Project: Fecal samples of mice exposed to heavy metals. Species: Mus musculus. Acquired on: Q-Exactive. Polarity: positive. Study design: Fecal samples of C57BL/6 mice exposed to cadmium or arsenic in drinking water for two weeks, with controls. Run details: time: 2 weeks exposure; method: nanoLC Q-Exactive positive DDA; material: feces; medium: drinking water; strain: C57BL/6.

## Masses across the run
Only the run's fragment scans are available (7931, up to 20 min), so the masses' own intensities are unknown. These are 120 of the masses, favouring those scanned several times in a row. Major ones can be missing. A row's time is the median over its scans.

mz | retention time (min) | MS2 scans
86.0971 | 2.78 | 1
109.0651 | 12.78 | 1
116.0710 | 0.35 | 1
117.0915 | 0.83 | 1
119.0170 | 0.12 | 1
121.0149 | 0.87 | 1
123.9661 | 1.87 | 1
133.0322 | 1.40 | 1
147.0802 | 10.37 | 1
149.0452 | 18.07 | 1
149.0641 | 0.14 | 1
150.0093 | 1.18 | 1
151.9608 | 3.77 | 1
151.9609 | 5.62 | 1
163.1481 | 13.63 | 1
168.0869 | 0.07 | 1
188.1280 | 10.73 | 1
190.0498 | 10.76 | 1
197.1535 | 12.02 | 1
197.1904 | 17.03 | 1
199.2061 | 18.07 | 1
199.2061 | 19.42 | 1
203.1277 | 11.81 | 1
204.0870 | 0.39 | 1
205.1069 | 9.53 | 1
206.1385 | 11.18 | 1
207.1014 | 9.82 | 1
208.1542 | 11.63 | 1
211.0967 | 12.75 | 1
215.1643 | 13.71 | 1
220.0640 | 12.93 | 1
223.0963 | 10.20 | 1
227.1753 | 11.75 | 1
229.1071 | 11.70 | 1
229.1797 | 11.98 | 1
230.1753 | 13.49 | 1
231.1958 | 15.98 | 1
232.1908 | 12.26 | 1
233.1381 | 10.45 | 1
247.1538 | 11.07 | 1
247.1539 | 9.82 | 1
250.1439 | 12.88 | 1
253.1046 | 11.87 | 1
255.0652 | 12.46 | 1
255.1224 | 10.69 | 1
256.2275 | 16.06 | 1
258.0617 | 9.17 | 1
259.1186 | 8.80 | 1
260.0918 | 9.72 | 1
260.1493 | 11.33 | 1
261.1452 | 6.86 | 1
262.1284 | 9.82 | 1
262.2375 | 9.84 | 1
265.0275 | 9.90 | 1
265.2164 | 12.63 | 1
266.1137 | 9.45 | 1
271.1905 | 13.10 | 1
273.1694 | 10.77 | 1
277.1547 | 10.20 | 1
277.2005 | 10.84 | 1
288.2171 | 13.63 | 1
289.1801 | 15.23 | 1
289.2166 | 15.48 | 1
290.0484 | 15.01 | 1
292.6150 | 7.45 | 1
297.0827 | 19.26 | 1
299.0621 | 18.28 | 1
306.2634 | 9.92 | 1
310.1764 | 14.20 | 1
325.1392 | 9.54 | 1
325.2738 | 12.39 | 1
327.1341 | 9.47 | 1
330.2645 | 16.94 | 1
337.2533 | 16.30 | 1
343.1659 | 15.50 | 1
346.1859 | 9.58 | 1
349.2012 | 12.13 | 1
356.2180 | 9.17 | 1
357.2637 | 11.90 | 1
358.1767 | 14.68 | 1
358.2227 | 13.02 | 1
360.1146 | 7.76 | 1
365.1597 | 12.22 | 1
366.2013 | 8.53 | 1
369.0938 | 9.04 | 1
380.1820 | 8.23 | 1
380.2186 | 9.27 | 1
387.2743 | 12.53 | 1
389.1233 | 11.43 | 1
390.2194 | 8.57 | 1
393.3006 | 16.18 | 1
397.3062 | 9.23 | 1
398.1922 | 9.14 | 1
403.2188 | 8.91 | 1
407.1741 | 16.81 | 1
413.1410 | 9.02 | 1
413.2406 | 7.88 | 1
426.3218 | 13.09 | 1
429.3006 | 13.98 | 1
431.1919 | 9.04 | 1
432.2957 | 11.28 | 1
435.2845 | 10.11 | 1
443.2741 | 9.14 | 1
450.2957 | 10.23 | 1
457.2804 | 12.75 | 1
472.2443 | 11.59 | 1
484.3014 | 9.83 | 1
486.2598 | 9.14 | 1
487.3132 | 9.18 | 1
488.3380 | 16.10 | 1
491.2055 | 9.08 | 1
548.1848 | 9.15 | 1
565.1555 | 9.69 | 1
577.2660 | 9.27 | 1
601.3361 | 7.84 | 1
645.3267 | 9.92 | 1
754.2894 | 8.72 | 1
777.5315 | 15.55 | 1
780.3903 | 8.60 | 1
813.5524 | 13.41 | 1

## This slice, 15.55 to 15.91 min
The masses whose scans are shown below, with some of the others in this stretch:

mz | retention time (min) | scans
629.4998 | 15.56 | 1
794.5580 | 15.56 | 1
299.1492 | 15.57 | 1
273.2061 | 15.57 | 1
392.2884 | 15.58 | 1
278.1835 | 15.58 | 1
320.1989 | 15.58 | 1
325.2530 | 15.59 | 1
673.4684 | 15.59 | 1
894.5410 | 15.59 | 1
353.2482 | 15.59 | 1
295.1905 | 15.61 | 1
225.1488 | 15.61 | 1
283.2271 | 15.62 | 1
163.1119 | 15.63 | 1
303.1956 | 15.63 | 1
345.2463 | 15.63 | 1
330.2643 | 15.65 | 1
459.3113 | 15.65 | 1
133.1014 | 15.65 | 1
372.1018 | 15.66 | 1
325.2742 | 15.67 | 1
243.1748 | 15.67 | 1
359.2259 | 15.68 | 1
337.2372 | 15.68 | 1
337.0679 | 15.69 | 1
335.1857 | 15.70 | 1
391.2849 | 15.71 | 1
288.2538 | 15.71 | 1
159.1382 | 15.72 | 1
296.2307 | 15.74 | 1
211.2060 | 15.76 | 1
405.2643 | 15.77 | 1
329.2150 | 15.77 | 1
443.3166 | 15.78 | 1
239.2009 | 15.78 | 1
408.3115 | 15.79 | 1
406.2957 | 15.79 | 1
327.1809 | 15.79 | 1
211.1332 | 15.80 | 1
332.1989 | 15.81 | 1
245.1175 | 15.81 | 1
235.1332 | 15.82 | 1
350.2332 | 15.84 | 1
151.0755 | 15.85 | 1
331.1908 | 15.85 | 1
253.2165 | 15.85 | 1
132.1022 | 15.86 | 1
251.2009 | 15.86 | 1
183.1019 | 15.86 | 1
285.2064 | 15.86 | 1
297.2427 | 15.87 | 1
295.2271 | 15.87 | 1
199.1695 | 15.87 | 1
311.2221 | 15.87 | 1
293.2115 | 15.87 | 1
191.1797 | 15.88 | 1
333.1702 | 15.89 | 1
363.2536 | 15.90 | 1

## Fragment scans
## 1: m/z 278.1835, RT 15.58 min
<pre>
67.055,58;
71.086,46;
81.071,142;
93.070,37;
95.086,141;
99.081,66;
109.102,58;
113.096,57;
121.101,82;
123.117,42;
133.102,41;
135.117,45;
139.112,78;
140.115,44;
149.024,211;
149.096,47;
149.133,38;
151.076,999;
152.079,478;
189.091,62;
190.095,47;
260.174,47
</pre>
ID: Fragments with one fitting formula: 121.101 C9H13+, 99.081 C6H11O+, 95.086 C7H11+, 81.071 C6H9+, 67.055 C5H7+. No formula scored well. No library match.

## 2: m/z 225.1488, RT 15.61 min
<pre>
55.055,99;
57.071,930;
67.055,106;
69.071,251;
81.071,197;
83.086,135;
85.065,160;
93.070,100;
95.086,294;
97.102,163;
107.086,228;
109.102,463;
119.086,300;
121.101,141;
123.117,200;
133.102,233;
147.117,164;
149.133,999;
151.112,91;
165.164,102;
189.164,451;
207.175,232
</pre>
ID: Fragment formulas: 149.133 C11H17+, 109.102 C8H13+, 57.071 C4H9+. The ion is C13H21O3+.

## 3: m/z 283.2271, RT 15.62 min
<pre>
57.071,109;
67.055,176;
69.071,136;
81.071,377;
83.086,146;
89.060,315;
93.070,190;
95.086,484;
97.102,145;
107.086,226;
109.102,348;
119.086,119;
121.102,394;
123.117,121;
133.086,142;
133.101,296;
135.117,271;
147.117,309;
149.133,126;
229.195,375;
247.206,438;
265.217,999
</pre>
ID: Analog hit: FA 18:2;O3 | [M+H-H2O]+ | delta -27.9949 | -CO. Ion formula C17H31O3+. Treat the relationship as a lead only.

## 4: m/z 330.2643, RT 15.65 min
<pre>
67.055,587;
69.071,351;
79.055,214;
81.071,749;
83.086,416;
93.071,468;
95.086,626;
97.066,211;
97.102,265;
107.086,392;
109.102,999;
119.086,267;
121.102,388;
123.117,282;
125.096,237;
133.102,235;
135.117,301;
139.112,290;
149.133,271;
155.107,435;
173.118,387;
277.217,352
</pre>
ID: Fragment formulas: 109.102 C8H13+, 81.071 C6H9+. C18H36NO4+; most likely C18H32O4 as [M+NH4]+. No structure assigned.

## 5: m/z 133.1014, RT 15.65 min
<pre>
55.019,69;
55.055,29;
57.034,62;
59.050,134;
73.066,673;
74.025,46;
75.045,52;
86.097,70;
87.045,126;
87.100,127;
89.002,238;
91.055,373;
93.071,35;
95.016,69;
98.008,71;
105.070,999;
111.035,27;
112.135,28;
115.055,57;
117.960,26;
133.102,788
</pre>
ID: Mass differences fit C2H4 to 105.070, C3H6 to 91.055. C10H13+; most likely C10H14O as [M+H-H2O]+. No structure assigned. A better scan would help confirm this.

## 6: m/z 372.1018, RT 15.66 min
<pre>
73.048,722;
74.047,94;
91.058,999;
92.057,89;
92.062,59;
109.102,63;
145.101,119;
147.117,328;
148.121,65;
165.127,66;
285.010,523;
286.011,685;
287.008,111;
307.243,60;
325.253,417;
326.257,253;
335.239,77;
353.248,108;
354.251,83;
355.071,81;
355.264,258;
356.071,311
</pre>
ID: Reads as metal adduct ion. A better scan would help confirm this.

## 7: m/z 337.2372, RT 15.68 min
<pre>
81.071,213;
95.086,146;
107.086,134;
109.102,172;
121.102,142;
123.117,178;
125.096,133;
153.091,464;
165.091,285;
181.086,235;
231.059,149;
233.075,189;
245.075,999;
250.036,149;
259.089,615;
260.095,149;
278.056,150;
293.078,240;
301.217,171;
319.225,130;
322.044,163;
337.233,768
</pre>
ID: Mass differences fit 2 H2O to 301.217. C20H33O4+; most likely C20H32O4 as [M+H]+. No structure assigned.

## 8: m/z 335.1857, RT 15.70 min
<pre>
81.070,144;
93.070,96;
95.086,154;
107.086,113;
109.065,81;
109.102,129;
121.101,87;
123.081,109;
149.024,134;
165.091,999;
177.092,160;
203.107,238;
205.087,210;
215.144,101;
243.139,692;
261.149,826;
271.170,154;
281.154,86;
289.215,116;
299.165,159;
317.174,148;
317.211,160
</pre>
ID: The ion is C19H27O5+. Likely class: Benzopyrans.

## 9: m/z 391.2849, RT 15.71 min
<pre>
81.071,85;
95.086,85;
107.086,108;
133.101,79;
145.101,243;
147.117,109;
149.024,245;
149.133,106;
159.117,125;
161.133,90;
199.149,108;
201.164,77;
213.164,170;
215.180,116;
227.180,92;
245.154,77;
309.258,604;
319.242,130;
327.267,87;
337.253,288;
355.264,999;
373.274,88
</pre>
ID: Losses: H4O2 (two waters) to 355.264. [M+H]+, C24H38O4, C1(=O)CC2C(CCC3CC(O)CCC32C)C2CCC(C(C)CCC(=O)O)C12C, 12-Ketolithocholic acid [level 2]

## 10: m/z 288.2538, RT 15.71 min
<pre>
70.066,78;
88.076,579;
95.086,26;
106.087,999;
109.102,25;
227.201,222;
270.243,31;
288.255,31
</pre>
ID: Fragment formulas: 227.201 C14H27O2+, 106.087 C4H12NO2+, 88.076 C4H10NO+, 70.066 C4H8N+. Lauryl diethanolamide, C16H33NO3, [M+H]+, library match (level 2). SMILES CCCCCCCCCCCC(=O)N(CCO)CCO Chain, branch and double-bond positions are not determined. Belongs to Fatty Acyls.

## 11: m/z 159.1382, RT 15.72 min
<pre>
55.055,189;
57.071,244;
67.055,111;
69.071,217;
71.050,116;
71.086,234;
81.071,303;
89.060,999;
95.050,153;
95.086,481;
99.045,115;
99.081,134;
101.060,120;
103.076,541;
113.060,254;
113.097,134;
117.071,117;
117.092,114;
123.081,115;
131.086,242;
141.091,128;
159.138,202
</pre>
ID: Fragments: 103.076 C5H11O2+, 95.086 C7H11+. C9H19O2+; most likely C9H18O2 as [M+H]+. No structure assigned.
Ranked candidates for C9H18O2 [M+H]+:
  Perlargonic acid, CCCCCCCCC(=O)O 15%
  7-methyloctanoic acid, CC(C)CCCCCC(=O)O 14%
  6-methyloctanoic acid, CCC(C)CCCCC(=O)O 8%
  4-Methyl-octanoic Acid, CCCCC(C)CCC(=O)O 7%
  other 56%

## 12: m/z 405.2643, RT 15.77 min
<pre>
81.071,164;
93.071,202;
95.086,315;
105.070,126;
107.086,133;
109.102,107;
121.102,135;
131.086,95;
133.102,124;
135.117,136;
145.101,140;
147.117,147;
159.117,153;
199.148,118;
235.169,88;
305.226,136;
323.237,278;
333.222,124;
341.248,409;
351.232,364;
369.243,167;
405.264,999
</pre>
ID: Fragment formulas: 351.232 C24H31O2+, 341.248 C23H33O2+, 95.086 C7H11+. Level 3: related to the [M+H]+ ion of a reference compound, CC(CCC(=O)O)C1CCC2C3C(=O)C(O)C4CC(O)CCC4(C)C3CCC12C, with -H2 (-2.0157 Da). So [M+H]+ of C24H36O5. The link is tentative.

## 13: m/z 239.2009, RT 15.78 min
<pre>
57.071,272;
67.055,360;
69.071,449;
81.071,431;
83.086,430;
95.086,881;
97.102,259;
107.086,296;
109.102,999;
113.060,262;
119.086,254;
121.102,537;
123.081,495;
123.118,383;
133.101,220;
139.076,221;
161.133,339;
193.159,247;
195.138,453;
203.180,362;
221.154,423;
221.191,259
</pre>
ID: Peaks explained: 121.102 C9H13+, 109.102 C8H13+, 95.086 C7H11+. The ion is C15H27O2+.

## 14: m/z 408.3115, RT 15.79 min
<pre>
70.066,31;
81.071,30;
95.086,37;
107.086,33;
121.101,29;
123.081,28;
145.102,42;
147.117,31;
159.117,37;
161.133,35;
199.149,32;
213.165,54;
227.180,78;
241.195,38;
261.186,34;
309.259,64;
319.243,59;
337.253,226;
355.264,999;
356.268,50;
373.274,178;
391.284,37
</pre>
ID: Peaks explained: 373.274 C24H37O3+, 355.264 C24H35O2+, 337.253 C24H33O+. The ion is C24H42NO4+. Likely class: Steroids and steroid derivatives.

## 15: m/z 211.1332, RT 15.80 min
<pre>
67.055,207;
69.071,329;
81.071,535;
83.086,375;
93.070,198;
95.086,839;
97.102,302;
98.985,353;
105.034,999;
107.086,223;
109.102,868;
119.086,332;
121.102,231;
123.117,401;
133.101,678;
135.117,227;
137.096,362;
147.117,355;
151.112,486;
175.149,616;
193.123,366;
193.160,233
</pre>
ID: Fragment formulas: 151.112 C10H15O+, 133.101 C10H13+, 109.102 C8H13+, 105.034 C7H5O+, 95.086 C7H11+, 81.071 C6H9+. C12H19O3+; most likely C12H18O3 as [M+H]+. No structure assigned.

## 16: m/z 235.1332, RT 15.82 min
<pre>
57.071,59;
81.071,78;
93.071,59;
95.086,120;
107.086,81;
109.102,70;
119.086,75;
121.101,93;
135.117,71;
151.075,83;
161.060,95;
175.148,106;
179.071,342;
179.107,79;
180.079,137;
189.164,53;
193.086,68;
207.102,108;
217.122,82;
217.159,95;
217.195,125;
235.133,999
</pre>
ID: Fragments: 207.102 C12H15O3+, 179.071 C10H11O3+, 95.086 C7H11+. The ion is C14H19O3+.

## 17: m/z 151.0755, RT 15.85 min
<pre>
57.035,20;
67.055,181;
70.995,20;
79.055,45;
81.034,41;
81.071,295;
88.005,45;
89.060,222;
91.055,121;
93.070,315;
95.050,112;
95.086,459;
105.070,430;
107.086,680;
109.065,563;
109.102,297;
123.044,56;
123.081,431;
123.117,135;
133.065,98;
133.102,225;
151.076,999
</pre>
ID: Fragment formulas: 109.065 C7H9O+, 107.086 C8H11+, 95.086 C7H11+. The ion is C9H11O2+.

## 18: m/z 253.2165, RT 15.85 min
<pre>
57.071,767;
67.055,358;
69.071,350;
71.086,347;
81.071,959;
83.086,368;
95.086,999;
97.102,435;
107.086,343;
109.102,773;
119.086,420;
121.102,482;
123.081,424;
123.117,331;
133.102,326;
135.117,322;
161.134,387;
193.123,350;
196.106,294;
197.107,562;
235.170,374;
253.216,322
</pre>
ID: The ion is C16H29O2+.

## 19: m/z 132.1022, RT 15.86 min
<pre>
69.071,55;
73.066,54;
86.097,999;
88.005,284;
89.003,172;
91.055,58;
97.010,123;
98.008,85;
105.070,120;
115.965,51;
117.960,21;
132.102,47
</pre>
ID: C6H14NO2+; most likely C6H13NO2 as [M+H]+. No structure assigned. Likely class: Carboxylic acids and derivatives.
Ranked candidates for C6H13NO2 [M+H]+:
  Leucine, CC(C)CC(N)C(=O)O 13%
  Isoleucine, CCC(C)C(N)C(=O)O 6%
  Norleucine, CCCCC(N)C(=O)O 4%
  other 77%

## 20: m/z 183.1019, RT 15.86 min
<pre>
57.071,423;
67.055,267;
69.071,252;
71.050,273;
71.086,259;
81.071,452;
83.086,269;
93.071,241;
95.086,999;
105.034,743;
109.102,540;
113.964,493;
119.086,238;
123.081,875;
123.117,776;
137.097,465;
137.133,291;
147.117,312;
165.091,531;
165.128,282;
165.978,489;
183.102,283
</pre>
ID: C10H15O3+; most likely C10H14O3 as [M+H]+. No structure assigned.

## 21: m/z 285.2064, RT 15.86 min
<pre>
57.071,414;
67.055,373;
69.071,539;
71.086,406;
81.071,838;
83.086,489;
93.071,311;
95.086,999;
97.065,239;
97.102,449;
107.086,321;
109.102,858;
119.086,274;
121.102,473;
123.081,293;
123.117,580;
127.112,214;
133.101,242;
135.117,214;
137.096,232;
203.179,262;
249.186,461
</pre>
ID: Fragment formulas: 109.102 C8H13+, 95.086 C7H11+. Level 3: related to FA 18:1;O2, with -C2H6 (-30.0470 Da). So [M+H]+ of C16H28O4. Treat the relationship as a lead only.

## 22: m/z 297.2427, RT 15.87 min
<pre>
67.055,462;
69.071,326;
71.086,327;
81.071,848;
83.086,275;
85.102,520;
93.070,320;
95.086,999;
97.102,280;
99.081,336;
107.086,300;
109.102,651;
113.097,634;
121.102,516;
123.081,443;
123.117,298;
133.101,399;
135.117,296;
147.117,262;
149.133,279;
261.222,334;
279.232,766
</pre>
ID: Fragments: 279.232 C18H31O2+, 109.102 C8H13+, 95.086 C7H11+, 81.071 C6H9+. The ion is C18H33O3+.

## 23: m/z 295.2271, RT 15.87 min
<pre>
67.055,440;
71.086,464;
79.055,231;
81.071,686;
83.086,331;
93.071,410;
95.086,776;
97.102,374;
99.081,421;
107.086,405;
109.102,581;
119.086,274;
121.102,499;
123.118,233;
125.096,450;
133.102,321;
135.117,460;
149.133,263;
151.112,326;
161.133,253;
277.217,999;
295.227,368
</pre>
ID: Fragments: 277.217 C18H29O2+, 95.086 C7H11+. The ion is C18H31O3+.

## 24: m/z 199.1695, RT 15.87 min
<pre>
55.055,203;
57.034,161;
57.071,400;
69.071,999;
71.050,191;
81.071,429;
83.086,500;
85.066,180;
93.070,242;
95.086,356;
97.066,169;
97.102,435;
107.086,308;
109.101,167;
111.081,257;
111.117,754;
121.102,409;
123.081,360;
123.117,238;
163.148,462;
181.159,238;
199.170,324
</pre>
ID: Assigned ions: 111.117 C8H15+, 69.071 C5H9+. C12H23O2+; most likely C12H22O2 as [M+H]+. No structure assigned.
Ranked candidates for C12H22O2 [M+H]+:
  5-Dodecanolide, CCCCCCCC1CCCC(=O)O1 6%
  oct-7-enyl 2-methylpropanoate, C=CCCCCCCOC(=O)C(C)C 4%
  other 90%

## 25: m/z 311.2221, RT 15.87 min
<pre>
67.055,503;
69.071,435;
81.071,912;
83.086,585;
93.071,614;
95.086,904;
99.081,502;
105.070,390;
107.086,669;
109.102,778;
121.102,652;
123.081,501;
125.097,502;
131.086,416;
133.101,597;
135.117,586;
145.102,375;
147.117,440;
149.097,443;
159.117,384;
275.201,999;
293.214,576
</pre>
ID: The ion is C18H31O4+. Likely class: Fatty Acyls.

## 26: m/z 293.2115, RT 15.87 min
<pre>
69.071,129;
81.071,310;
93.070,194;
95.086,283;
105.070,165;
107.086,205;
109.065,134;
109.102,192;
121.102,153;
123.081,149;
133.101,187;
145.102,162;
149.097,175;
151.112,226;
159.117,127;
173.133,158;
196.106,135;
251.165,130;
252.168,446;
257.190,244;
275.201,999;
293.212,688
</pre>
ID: The ion is C18H29O3+.

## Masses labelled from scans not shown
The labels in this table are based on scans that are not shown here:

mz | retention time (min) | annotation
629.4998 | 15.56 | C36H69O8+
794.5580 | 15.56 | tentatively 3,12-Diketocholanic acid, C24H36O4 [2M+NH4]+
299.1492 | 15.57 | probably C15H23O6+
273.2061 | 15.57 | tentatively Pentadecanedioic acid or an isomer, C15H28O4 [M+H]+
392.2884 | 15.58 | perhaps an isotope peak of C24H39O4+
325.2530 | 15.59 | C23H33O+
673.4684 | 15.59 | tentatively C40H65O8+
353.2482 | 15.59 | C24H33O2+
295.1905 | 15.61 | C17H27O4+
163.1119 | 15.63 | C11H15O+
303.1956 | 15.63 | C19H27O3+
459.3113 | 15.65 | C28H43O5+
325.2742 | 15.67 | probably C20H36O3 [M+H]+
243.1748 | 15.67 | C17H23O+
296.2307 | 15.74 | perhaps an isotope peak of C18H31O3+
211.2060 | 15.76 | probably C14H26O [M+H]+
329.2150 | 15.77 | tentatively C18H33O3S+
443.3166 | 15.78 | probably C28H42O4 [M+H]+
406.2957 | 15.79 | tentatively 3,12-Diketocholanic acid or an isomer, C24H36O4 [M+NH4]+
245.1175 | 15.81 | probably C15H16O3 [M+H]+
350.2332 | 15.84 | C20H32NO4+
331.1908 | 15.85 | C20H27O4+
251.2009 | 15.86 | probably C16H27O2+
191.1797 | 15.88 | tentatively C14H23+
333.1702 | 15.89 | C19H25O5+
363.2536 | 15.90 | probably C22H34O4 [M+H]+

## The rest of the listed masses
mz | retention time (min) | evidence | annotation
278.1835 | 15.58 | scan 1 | unassigned
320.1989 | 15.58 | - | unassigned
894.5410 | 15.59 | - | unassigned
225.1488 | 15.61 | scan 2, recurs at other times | C13H21O3+ (perhaps background, or a peak's tail)
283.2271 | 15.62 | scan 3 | C17H31O3+
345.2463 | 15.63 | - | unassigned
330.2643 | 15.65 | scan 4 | probably C18H32O4 [M+NH4]+
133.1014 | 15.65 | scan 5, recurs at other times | probably C10H14O [M+H-H2O]+ (perhaps background, or a peak's tail)
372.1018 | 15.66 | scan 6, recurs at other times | probably a metal adduct ion (perhaps background, or a peak's tail)
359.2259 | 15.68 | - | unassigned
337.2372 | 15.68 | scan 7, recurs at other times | probably C20H32O4 [M+H]+ (perhaps background, or a peak's tail)
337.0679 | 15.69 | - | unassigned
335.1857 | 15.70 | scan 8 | C19H27O5+
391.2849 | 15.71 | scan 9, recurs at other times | putatively 12-Ketolithocholic acid, C24H38O4 [M+H]+ (perhaps background, or a peak's tail)
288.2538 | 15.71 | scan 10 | putatively Lauryl diethanolamide or an isomer, C16H33NO3 [M+H]+, usually a lab contaminant
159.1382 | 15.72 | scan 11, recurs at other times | probably C9H18O2 [M+H]+ (perhaps background, or a peak's tail)
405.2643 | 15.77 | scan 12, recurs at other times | probably C24H36O5 [M+H]+ (perhaps background, or a peak's tail)
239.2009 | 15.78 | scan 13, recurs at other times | C15H27O2+ (perhaps background, or a peak's tail)
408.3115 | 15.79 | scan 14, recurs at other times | C24H42NO4+ (perhaps background, or a peak's tail)
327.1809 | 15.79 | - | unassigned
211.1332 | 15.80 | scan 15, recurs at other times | probably C12H18O3 [M+H]+ (perhaps background, or a peak's tail)
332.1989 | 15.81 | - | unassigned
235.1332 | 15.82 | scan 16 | C14H19O3+
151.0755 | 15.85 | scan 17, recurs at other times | C9H11O2+ (perhaps background, or a peak's tail)
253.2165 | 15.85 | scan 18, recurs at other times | C16H29O2+ (perhaps background, or a peak's tail)
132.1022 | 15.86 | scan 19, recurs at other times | probably C6H13NO2 [M+H]+ (perhaps background, or a peak's tail)
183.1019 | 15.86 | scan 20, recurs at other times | probably C10H14O3 [M+H]+ (perhaps background, or a peak's tail)
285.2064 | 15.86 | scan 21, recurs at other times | probably C16H28O4 [M+H]+ (perhaps background, or a peak's tail)
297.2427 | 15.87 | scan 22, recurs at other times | C18H33O3+ (perhaps background, or a peak's tail)
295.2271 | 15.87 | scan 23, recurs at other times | C18H31O3+ (perhaps background, or a peak's tail)
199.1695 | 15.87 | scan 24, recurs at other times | probably C12H22O2 [M+H]+ (perhaps background, or a peak's tail)
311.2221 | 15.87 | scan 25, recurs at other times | C18H31O4+ (perhaps background, or a peak's tail)
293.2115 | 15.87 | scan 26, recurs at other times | C18H29O3+ (perhaps background, or a peak's tail)